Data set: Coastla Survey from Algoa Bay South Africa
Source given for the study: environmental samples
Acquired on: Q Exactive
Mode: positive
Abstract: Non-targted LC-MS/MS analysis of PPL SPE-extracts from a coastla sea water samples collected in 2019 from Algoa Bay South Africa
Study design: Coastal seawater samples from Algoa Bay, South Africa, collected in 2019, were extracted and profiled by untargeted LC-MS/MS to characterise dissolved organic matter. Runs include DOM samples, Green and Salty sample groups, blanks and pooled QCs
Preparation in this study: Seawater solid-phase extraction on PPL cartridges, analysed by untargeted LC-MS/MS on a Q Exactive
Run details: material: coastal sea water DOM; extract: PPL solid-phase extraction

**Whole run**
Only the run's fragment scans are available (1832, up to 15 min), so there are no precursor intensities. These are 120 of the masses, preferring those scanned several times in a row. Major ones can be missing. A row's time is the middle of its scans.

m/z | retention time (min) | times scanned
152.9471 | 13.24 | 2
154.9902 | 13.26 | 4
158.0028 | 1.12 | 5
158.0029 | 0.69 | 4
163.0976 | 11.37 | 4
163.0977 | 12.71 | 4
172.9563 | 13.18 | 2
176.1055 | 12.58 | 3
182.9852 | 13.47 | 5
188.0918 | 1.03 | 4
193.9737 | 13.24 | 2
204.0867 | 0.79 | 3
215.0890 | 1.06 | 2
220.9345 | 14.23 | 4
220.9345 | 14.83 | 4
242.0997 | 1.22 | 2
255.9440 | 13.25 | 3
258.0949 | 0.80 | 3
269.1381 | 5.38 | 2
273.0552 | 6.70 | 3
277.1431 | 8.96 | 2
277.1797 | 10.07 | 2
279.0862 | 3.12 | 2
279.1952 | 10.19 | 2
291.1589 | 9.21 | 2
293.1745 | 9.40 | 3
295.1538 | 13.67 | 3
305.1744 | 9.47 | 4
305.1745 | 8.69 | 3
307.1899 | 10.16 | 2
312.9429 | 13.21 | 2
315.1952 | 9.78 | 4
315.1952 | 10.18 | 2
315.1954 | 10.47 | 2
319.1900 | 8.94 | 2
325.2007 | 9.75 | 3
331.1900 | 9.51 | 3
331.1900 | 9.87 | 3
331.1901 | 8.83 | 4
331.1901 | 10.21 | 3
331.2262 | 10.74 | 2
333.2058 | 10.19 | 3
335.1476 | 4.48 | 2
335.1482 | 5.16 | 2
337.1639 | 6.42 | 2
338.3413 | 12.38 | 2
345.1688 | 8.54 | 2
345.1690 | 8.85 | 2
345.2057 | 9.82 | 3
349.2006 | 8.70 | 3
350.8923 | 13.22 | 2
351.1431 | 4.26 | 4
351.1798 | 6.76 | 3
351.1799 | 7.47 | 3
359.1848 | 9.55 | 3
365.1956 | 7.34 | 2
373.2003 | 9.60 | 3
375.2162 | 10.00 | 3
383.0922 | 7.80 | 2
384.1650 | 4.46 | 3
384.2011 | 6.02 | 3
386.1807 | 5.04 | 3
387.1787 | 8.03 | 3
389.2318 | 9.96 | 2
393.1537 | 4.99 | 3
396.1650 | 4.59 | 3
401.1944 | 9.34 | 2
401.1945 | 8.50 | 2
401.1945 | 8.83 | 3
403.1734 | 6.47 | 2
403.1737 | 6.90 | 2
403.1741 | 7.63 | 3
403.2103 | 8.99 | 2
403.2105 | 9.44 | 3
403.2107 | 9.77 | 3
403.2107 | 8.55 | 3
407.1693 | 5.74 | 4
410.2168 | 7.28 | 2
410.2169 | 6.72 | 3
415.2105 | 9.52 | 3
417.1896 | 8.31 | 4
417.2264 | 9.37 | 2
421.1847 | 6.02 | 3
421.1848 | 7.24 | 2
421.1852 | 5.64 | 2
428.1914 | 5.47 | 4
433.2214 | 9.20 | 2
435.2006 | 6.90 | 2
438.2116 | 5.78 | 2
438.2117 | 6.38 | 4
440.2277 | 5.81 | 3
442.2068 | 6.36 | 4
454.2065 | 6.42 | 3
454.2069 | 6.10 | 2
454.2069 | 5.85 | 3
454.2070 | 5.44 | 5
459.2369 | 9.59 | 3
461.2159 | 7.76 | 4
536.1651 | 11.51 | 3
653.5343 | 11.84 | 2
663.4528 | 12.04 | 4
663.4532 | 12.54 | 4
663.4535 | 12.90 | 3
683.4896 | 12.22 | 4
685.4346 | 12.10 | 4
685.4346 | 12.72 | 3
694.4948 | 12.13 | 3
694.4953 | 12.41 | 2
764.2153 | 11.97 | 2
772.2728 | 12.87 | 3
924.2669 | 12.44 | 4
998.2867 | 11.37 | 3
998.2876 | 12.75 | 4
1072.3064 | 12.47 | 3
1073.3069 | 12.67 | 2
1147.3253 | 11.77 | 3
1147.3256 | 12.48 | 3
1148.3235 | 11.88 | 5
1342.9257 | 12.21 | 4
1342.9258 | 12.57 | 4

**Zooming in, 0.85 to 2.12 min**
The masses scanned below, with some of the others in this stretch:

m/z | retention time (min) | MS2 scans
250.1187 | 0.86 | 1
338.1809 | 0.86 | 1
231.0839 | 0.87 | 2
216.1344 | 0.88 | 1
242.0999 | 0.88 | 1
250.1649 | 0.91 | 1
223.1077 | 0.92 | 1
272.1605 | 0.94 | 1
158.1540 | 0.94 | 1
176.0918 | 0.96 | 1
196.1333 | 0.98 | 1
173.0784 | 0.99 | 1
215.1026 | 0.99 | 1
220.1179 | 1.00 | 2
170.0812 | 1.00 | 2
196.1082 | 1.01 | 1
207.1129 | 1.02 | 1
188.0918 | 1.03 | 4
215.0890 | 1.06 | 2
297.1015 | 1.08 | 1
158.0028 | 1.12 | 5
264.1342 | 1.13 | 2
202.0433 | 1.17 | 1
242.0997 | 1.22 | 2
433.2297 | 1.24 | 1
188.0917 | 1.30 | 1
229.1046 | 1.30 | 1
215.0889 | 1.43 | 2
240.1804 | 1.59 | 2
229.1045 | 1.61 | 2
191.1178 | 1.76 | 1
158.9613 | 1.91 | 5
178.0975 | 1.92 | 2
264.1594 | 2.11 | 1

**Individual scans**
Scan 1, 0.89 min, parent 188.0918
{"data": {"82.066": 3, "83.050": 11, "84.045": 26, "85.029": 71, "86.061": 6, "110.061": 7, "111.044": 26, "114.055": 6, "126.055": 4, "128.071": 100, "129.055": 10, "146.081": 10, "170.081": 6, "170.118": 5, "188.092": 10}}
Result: Composition C8H14NO4+; not identified further. (p = 1.00). Likely class: Organooxygen compounds. Possibly formed in the source.
Fragment ions:
- 188.092 C8H14NO4+ precursor
- 170.081 C8H12NO3+ (loss of H2O)
- 146.081 C6H12NO3+ (loss of C2H2O)
- 129.055 C6H9O3+ (loss of C2H5NO)
- 128.071 C6H10NO2+ (loss of C2H4O2)
- 126.055 C6H8NO2+ (loss of C2H6O2)
- 114.055 C5H8NO2+ (loss of C3H6O2)
- 111.044 C6H7O2+ (loss of C2H7NO2)
- 110.061 C6H8NO+ (loss of C2H6O3)
- 86.061 C4H8NO+
- 85.029 C4H5O2+
- 84.045 C4H6NO+
- 83.050 C5H7O+

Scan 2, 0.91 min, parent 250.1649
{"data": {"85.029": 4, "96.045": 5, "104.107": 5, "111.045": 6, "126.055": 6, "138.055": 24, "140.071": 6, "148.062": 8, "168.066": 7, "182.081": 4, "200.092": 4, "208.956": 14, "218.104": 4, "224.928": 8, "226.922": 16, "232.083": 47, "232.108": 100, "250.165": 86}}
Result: Low-mass fragments fit 148.062 C6H6N5+, 104.107 C5H14NO+. No confident formula. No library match.

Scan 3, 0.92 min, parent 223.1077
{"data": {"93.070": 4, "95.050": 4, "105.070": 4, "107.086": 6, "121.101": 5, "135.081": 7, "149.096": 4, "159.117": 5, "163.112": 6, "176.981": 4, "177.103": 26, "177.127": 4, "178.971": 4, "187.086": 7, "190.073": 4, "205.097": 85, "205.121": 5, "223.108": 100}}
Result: C11H15N2O3+; most likely C11H14N2O3 as [M+H]+. No structure assigned. (p = 0.78).
Fragment ions:
- 223.108 C11H15N2O3+ precursor
- 205.097 C11H13N2O2+ (loss of H2O)
- 187.086 C11H11N2O+ (loss of 2 H2O)
- 177.103 C10H13N2O+ (loss of CH2O2)
- 149.096 C10H13O+ (loss of CH2N2O2)
- 107.086 C8H11+
- 105.070 C8H9+
- 95.050 C6H7O+
- 93.070 C7H9+

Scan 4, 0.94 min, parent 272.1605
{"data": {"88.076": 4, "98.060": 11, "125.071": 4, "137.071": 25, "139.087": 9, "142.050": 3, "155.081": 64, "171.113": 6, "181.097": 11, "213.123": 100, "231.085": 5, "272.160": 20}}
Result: Best ion formula, uncertain: C12H22N3O4+. (p = 0.82).
Fragment ions:
- 272.160 C12H22N3O4+ precursor
- 213.123 C10H17N2O3+ (loss of C2H5NO)
- 181.097 C9H13N2O2+ (loss of C3H9NO2)
- 171.113 C8H15N2O2+
- 155.081 C7H11N2O2+
- 139.087 C7H11N2O+
- 137.071 C7H9N2O+
- 125.071 C6H9N2O+
- 98.060 C5H8NO+

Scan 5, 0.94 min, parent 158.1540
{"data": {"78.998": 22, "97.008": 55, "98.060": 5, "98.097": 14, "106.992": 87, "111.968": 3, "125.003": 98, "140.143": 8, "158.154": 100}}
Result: C9H20NO+; most likely C9H19NO as [M+H]+. No structure assigned. Much of the strong signal is not assigned to this ion.

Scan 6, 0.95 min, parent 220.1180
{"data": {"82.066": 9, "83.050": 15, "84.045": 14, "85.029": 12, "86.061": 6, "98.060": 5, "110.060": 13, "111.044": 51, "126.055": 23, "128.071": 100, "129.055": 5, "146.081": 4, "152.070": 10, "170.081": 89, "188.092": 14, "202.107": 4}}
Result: C9H18NO5+; most likely C9H17NO5 as [M+H]+. No structure assigned. (p = 0.99). Likely class: Organooxygen compounds.
Fragment ions:
- 202.107 C9H16NO4+ (loss of H2O)
- 188.092 C8H14NO4+ (loss of CH4O)
- 170.081 C8H12NO3+
- 152.070 C8H10NO2+
- 129.055 C6H9O3+ (loss of C3H9NO2)
- 128.071 C6H10NO2+ (loss of C3H8O3)
- 126.055 C6H8NO2+
- 111.044 C6H7O2+
- 110.060 C6H8NO+
- 98.060 C5H8NO+
- 86.061 C4H8NO+
- 85.029 C4H5O2+
- 84.045 C4H6NO+
- 83.050 C5H7O+
- 82.066 C5H8N+

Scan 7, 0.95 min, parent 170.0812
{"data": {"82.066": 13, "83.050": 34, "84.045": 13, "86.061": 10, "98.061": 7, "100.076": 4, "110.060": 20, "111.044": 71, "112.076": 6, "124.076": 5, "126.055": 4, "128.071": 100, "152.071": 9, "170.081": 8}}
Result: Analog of 2-Acetamidophenol (CC(=O)Nc1ccccc1O); mass difference +18.0106, +H2O. Ion formula C8H12NO3+. Likely change: water added: a hydrated form, or a less dehydrated ion of the same compound. The scaffold is a hypothesis.
Fragment ions:
- 170.081 C8H12NO3+ precursor
- 152.071 C8H10NO2+ (loss of H2O)
- 128.071 C6H10NO2+ (loss of C2H2O)
- 111.044 C6H7O2+ (loss of C2H5NO)
- 110.060 C6H8NO+ (loss of C2H4O2)
- 100.076 C5H10NO+ (loss of C3H2O2)
- 98.061 C5H8NO+ (loss of C3H4O2)
- 83.050 C5H7O+ (loss of C3H5NO2)
- 82.066 C5H8N+ (loss of C3H4O3)

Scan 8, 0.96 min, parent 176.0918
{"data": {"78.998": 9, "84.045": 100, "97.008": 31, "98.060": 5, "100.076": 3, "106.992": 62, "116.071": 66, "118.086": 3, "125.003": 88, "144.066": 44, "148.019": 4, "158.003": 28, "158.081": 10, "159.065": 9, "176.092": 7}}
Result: C7H14NO4+; most likely C7H13NO4 as [M+H]+. No structure assigned. (p = 0.94). Likely class: Carboxylic acids and derivatives.
Candidates for C7H13NO4 [M+H]+, with the chance of each:
- dimethyl 2-aminopentanedioate, COC(=O)CCC(N)C(=O)OC, p=43%
- Poly(gamma-ethyl L-glutamate), CCOC(=O)CCC(N)C(=O)O, p=4%
- none of these, p=53%
Fragment ions:
- 176.092 C7H14NO4+ precursor
- 159.065 C7H11O4+ (loss of NH3)
- 158.081 C7H12NO3+ (loss of H2O)
- 144.066 C6H10NO3+ (loss of CH4O)
- 116.071 C5H10NO2+ (loss of C2H4O2)
- 98.060 C5H8NO+ (loss of C2H6O3)
- 84.045 C4H6NO+ (loss of C3H8O3)

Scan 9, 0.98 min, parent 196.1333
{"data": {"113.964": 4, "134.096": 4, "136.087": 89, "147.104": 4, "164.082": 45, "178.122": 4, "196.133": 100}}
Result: Composition C11H18NO2+; not identified further. A better scan would help confirm this.

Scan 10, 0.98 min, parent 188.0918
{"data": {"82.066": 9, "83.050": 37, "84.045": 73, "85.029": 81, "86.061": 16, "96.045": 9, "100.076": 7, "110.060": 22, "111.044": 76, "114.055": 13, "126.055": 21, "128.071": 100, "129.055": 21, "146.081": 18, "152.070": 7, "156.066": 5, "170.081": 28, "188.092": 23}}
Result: Composition C8H14NO4+; not identified further. (p = 1.00). Likely class: Organooxygen compounds. Possibly formed in the source.
Fragment ions:
- 188.092 C8H14NO4+ precursor
- 170.081 C8H12NO3+ (loss of H2O)
- 156.066 C7H10NO3+ (loss of CH4O)
- 152.070 C8H10NO2+ (loss of 2 H2O)
- 146.081 C6H12NO3+ (loss of C2H2O)
- 129.055 C6H9O3+ (loss of C2H5NO)
- 128.071 C6H10NO2+ (loss of C2H4O2)
- 126.055 C6H8NO2+ (loss of C2H6O2)
- 114.055 C5H8NO2+ (loss of C3H6O2)
- 111.044 C6H7O2+ (loss of C2H7NO2)
- 110.060 C6H8NO+ (loss of C2H6O3)
- 100.076 C5H10NO+ (loss of C3H4O3)
- 96.045 C5H6NO+ (loss of C3H8O3)
- 86.061 C4H8NO+
- 85.029 C4H5O2+
- 84.045 C4H6NO+
- 83.050 C5H7O+
- 82.066 C5H8N+

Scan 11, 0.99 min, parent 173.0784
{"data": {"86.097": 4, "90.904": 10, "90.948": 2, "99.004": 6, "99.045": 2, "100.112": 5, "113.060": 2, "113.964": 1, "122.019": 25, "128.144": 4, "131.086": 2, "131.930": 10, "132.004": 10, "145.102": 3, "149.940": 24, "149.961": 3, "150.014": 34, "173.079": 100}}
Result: No confident formula. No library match.

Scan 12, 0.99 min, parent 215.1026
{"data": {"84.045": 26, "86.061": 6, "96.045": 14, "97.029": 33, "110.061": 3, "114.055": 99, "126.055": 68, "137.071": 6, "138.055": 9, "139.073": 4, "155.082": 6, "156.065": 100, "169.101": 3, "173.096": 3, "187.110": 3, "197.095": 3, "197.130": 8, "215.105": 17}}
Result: Composition C9H15N2O4+; not identified further. (p = 0.99).
Fragment ions:
- 215.105 C9H15N2O4+ precursor
- 156.065 C7H10NO3+ (loss of C2H5NO)
- 155.082 C7H11N2O2+ (loss of C2H4O2)
- 138.055 C7H8NO2+ (loss of C2H7NO2)
- 137.071 C7H9N2O+ (loss of C2H6O3)
- 126.055 C6H8NO2+ (loss of C3H7NO2)
- 114.055 C5H8NO2+
- 97.029 C5H5O2+
- 96.045 C5H6NO+
- 86.061 C4H8NO+
- 84.045 C4H6NO+

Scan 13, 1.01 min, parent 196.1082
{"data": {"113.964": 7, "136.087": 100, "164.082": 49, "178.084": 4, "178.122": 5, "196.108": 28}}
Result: C9H14N3O2+; most likely C9H13N3O2 as [M+H]+. No structure assigned. (p = 0.77).
Candidates for C9H13N3O2 [M+H]+, with the chance of each:
- N-(4,6-dimethylpyrimidin-2-yl)-2-methoxyacetamide, COCC(=O)Nc1nc(C)cc(C)n1, p=10%
- none of these, p=90%
Fragment ions:
- 196.108 C9H14N3O2+ precursor
- 164.082 C8H10N3O+ (loss of CH4O)
- 136.087 C7H10N3+ (loss of C2H4O2)

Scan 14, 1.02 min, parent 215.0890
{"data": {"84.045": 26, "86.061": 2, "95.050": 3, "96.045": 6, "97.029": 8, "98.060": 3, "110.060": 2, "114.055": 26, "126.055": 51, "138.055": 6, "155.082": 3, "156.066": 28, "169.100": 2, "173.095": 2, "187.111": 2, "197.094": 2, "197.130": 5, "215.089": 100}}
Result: Best ion formula, uncertain: C8H16NaO5+. This spectrum alone may not be enough to confirm it. Much of the strong signal is not assigned to this ion.

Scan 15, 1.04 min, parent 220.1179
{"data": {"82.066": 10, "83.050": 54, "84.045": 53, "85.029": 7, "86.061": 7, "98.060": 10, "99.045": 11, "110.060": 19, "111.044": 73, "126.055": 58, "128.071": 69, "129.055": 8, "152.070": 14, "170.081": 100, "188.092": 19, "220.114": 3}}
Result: Composition C9H18NO5+; not identified further. (p = 1.00). Likely class: Organooxygen compounds.
Fragment ions:
- 188.092 C8H14NO4+ (loss of CH4O)
- 170.081 C8H12NO3+
- 152.070 C8H10NO2+
- 129.055 C6H9O3+ (loss of C3H9NO2)
- 128.071 C6H10NO2+ (loss of C3H8O3)
- 126.055 C6H8NO2+
- 111.044 C6H7O2+
- 110.060 C6H8NO+
- 99.045 C5H7O2+
- 98.060 C5H8NO+
- 86.061 C4H8NO+
- 85.029 C4H5O2+
- 84.045 C4H6NO+
- 83.050 C5H7O+
- 82.066 C5H8N+

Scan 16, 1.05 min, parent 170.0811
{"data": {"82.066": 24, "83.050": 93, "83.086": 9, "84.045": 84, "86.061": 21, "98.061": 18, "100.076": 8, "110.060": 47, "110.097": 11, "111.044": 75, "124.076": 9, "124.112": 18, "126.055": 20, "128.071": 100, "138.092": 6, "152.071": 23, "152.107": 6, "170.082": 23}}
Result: Composition C8H12NO3+; not identified further. Possibly formed in the source. (p = 1.00).
Fragment ions:
- 170.082 C8H12NO3+ precursor
- 152.071 C8H10NO2+ (loss of H2O)
- 128.071 C6H10NO2+ (loss of C2H2O)
- 126.055 C6H8NO2+ (loss of C2H4O)
- 124.076 C7H10NO+ (loss of CH2O2)
- 111.044 C6H7O2+ (loss of C2H5NO)
- 110.060 C6H8NO+ (loss of C2H4O2)
- 100.076 C5H10NO+ (loss of C3H2O2)
- 98.061 C5H8NO+ (loss of C3H4O2)
- 86.061 C4H8NO+ (loss of C4H4O2)
- 84.045 C4H6NO+ (loss of C4H6O2)
- 83.086 C6H11+ (loss of C2HNO3)
- 83.050 C5H7O+ (loss of C3H5NO2)
- 82.066 C5H8N+ (loss of C3H4O3)

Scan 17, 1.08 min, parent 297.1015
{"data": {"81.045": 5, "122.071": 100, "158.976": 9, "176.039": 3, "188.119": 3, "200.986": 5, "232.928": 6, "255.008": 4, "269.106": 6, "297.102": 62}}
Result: Best ion formula, uncertain: C12H17N4O3S+. (p = 0.78).
Fragment ions:
- 297.102 C12H17N4O3S+ precursor
- 269.106 C11H17N4O2S+ (loss of CO)
- 122.071 C6H8N3+
- 81.045 C4H5N2+

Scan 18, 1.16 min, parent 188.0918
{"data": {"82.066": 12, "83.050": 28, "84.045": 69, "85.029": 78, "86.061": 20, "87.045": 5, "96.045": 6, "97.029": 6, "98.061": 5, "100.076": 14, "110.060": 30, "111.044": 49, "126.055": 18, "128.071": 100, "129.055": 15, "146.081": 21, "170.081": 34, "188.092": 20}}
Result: Composition C8H14NO4+; not identified further. (p = 1.00). Likely class: Organooxygen compounds.
Fragment ions:
- 188.092 C8H14NO4+ precursor
- 170.081 C8H12NO3+ (loss of H2O)
- 146.081 C6H12NO3+ (loss of C2H2O)
- 129.055 C6H9O3+ (loss of C2H5NO)
- 128.071 C6H10NO2+ (loss of C2H4O2)
- 126.055 C6H8NO2+ (loss of C2H6O2)
- 111.044 C6H7O2+ (loss of C2H7NO2)
- 110.060 C6H8NO+ (loss of C2H6O3)
- 100.076 C5H10NO+ (loss of C3H4O3)
- 98.061 C5H8NO+ (loss of C3H6O3)
- 97.029 C5H5O2+ (loss of C3H9NO2)
- 96.045 C5H6NO+ (loss of C3H8O3)
- 87.045 C4H7O2+
- 86.061 C4H8NO+
- 85.029 C4H5O2+
- 84.045 C4H6NO+
- 83.050 C5H7O+
- 82.066 C5H8N+

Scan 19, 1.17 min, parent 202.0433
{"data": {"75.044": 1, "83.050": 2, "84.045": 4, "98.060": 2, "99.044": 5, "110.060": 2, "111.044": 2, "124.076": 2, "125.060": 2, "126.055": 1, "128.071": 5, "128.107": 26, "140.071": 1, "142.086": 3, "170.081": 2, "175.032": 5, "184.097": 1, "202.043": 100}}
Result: Neutral losses: HCN to 175.032. No confident formula. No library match.

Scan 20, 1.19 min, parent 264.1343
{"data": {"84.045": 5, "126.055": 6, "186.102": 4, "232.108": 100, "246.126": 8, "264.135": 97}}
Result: Composition C13H18N3O3+; not identified further. (p = 1.00).
Fragment ions:
- 264.135 C13H18N3O3+ precursor
- 232.108 C12H14N3O2+ (loss of CH4O)
- 126.055 C6H8NO2+
- 84.045 C4H6NO+

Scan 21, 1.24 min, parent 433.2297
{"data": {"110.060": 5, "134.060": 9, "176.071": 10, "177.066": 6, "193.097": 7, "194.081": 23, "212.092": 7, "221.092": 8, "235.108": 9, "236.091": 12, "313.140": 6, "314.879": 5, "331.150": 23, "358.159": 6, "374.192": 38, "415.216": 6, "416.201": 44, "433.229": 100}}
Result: Low-mass fragments fit 110.060 C6H8NO+. No confident formula. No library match.

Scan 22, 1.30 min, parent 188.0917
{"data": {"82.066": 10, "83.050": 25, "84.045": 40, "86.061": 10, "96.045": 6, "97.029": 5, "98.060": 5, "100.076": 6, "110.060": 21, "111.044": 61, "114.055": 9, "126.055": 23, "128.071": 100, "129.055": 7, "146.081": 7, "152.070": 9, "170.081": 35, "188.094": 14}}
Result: Composition C8H14NO4+; not identified further. (p = 1.00). Likely class: Organooxygen compounds.
Fragment ions:
- 170.081 C8H12NO3+ (loss of H2O)
- 152.070 C8H10NO2+ (loss of 2 H2O)
- 146.081 C6H12NO3+ (loss of C2H2O)
- 129.055 C6H9O3+ (loss of C2H5NO)
- 128.071 C6H10NO2+ (loss of C2H4O2)
- 126.055 C6H8NO2+ (loss of C2H6O2)
- 114.055 C5H8NO2+ (loss of C3H6O2)
- 111.044 C6H7O2+ (loss of C2H7NO2)
- 110.060 C6H8NO+ (loss of C2H6O3)
- 100.076 C5H10NO+ (loss of C3H4O3)
- 98.060 C5H8NO+ (loss of C3H6O3)
- 97.029 C5H5O2+ (loss of C3H9NO2)
- 96.045 C5H6NO+ (loss of C3H8O3)
- 86.061 C4H8NO+
- 84.045 C4H6NO+
- 83.050 C5H7O+
- 82.066 C5H8N+

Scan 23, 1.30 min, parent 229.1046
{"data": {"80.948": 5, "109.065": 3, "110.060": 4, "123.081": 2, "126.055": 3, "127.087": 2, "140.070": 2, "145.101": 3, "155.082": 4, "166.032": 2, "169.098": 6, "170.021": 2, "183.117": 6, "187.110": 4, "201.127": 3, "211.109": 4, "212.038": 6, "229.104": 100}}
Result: Best ion formula, uncertain: C9H18NaO5+. This spectrum alone may not be enough to confirm it.

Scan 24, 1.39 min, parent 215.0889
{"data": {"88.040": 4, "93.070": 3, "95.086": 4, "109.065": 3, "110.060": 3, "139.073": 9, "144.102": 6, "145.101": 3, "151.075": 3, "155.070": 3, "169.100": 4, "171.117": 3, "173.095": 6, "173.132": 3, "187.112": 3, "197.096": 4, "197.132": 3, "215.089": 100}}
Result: Low-mass fragments fit 110.060 C6H8NO+. No confident formula. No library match.

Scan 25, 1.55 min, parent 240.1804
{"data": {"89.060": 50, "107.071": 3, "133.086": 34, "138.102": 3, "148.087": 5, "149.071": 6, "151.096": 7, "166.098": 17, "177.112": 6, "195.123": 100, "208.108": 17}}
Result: [M+NH4]+ of C10H22O5, probably 3,6,9,12-Tetraoxatetradecan-1-ol, CCOCCOCCOCCOCCO. (p = 0.71). Likely class: Organooxygen compounds.
Candidates for C10H22O5 [M+NH4]+, with the chance of each:
- 3,6,9,12-Tetraoxatetradecan-1-ol, CCOCCOCCOCCOCCO, p=71%
- none of these, p=29%
Fragment ions:
- 195.123 C8H19O5+ (loss of C2H7N)
- 177.112 C8H17O4+
- 151.096 C6H15O4+ (piece *OCCOCCOCCO)
- 89.060 C4H9O2+

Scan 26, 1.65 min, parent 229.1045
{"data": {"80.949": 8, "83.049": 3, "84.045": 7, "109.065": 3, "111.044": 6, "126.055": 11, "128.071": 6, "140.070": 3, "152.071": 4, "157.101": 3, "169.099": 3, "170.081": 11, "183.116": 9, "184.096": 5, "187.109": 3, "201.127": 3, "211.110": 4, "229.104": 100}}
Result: Low-mass fragments fit 157.101 C12H13+, 152.071 C8H10NO2+. No confident formula. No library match.

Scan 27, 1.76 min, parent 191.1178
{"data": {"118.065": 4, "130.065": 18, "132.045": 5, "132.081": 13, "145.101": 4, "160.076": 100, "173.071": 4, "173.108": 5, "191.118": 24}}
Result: Level 2: alline | C11H14N2O | [M+H]+ | CN1CCC2(O)c3ccccc3NC12 Regioisomers cannot be ruled out by MS2. Compound class: Indoles and derivatives.
Fragment ions:
- 191.118 C11H15N2O+ precursor
- 173.108 C11H13N2+ (loss of H2O)
- 160.076 C10H10NO+ (loss of CH5N)
- 132.081 C9H10N+ (loss of C2H5NO)
- 132.045 C8H6NO+ (loss of C3H9N)
- 130.065 C9H8N+ (loss of C2H7NO)
- 118.065 C8H8N+ (loss of C3H7NO)

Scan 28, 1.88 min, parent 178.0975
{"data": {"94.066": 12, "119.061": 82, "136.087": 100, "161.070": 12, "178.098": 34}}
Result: C9H12N3O+; most likely C9H11N3O as [M+H]+. No structure assigned. (p = 0.93).
Fragment ions:
- 178.098 C9H12N3O+ precursor
- 136.087 C7H10N3+ (loss of C2H2O)
- 119.061 C7H7N2+ (loss of C2H5NO)
- 94.066 C6H8N+ (loss of C3H4N2O)

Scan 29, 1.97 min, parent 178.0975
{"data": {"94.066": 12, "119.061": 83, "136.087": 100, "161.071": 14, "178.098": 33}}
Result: C9H12N3O+; most likely C9H11N3O as [M+H]+. No structure assigned. (p = 0.93).
Fragment ions:
- 178.098 C9H12N3O+ precursor
- 161.071 C9H9N2O+ (loss of NH3)
- 136.087 C7H10N3+ (loss of C2H2O)
- 119.061 C7H7N2+ (loss of C2H5NO)
- 94.066 C6H8N+ (loss of C3H4N2O)

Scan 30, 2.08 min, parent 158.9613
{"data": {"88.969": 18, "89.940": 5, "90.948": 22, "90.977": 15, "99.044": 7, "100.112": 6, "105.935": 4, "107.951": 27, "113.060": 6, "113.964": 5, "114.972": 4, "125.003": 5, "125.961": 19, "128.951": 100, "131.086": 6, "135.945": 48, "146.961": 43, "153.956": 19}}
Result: Reads as salt cluster ion. (p = 0.80)

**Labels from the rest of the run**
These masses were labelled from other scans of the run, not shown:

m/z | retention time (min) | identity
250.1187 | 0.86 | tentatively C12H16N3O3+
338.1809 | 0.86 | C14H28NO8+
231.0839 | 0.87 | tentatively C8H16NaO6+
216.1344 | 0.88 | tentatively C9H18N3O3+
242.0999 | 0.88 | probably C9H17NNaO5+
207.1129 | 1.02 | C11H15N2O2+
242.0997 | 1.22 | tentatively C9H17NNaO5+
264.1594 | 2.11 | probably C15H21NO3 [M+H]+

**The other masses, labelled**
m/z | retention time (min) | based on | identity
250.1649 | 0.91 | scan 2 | unassigned
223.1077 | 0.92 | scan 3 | probably C11H14N2O3 [M+H]+
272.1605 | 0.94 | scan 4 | tentatively C12H22N3O4+
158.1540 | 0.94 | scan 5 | probably C9H19NO [M+H]+ (the spectrum may be mixed)
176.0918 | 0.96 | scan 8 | probably C7H13NO4 [M+H]+
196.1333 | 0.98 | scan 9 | probably C11H18NO2+
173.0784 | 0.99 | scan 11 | unassigned
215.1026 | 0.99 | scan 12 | C9H15N2O4+
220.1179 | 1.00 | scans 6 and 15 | probably C9H17NO5 [M+H]+
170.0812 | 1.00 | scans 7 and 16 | C8H12NO3+
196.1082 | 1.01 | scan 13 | probably C9H13N3O2 [M+H]+
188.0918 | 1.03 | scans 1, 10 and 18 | C8H14NO4+
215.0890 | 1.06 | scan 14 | tentatively C8H16NaO5+ (the spectrum may be mixed)
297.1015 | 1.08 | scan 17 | tentatively C12H17N4O3S+
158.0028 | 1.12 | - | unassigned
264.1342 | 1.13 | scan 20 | C13H18N3O3+
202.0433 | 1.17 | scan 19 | unassigned
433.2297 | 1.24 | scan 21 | unassigned
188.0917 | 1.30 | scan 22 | C8H14NO4+
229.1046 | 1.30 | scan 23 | tentatively C9H18NaO5+
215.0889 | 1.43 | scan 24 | unassigned
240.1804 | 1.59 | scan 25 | likely 3,6,9,12-Tetraoxatetradecan-1-ol, C10H22O5 [M+NH4]+, usually a lab contaminant
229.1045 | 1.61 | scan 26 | unassigned
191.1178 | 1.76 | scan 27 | putatively alline, C11H14N2O [M+H]+
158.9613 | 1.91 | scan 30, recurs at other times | probably a salt cluster ion (perhaps background, or a peak's tail)
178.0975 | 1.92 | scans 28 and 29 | probably C9H11N3O [M+H]+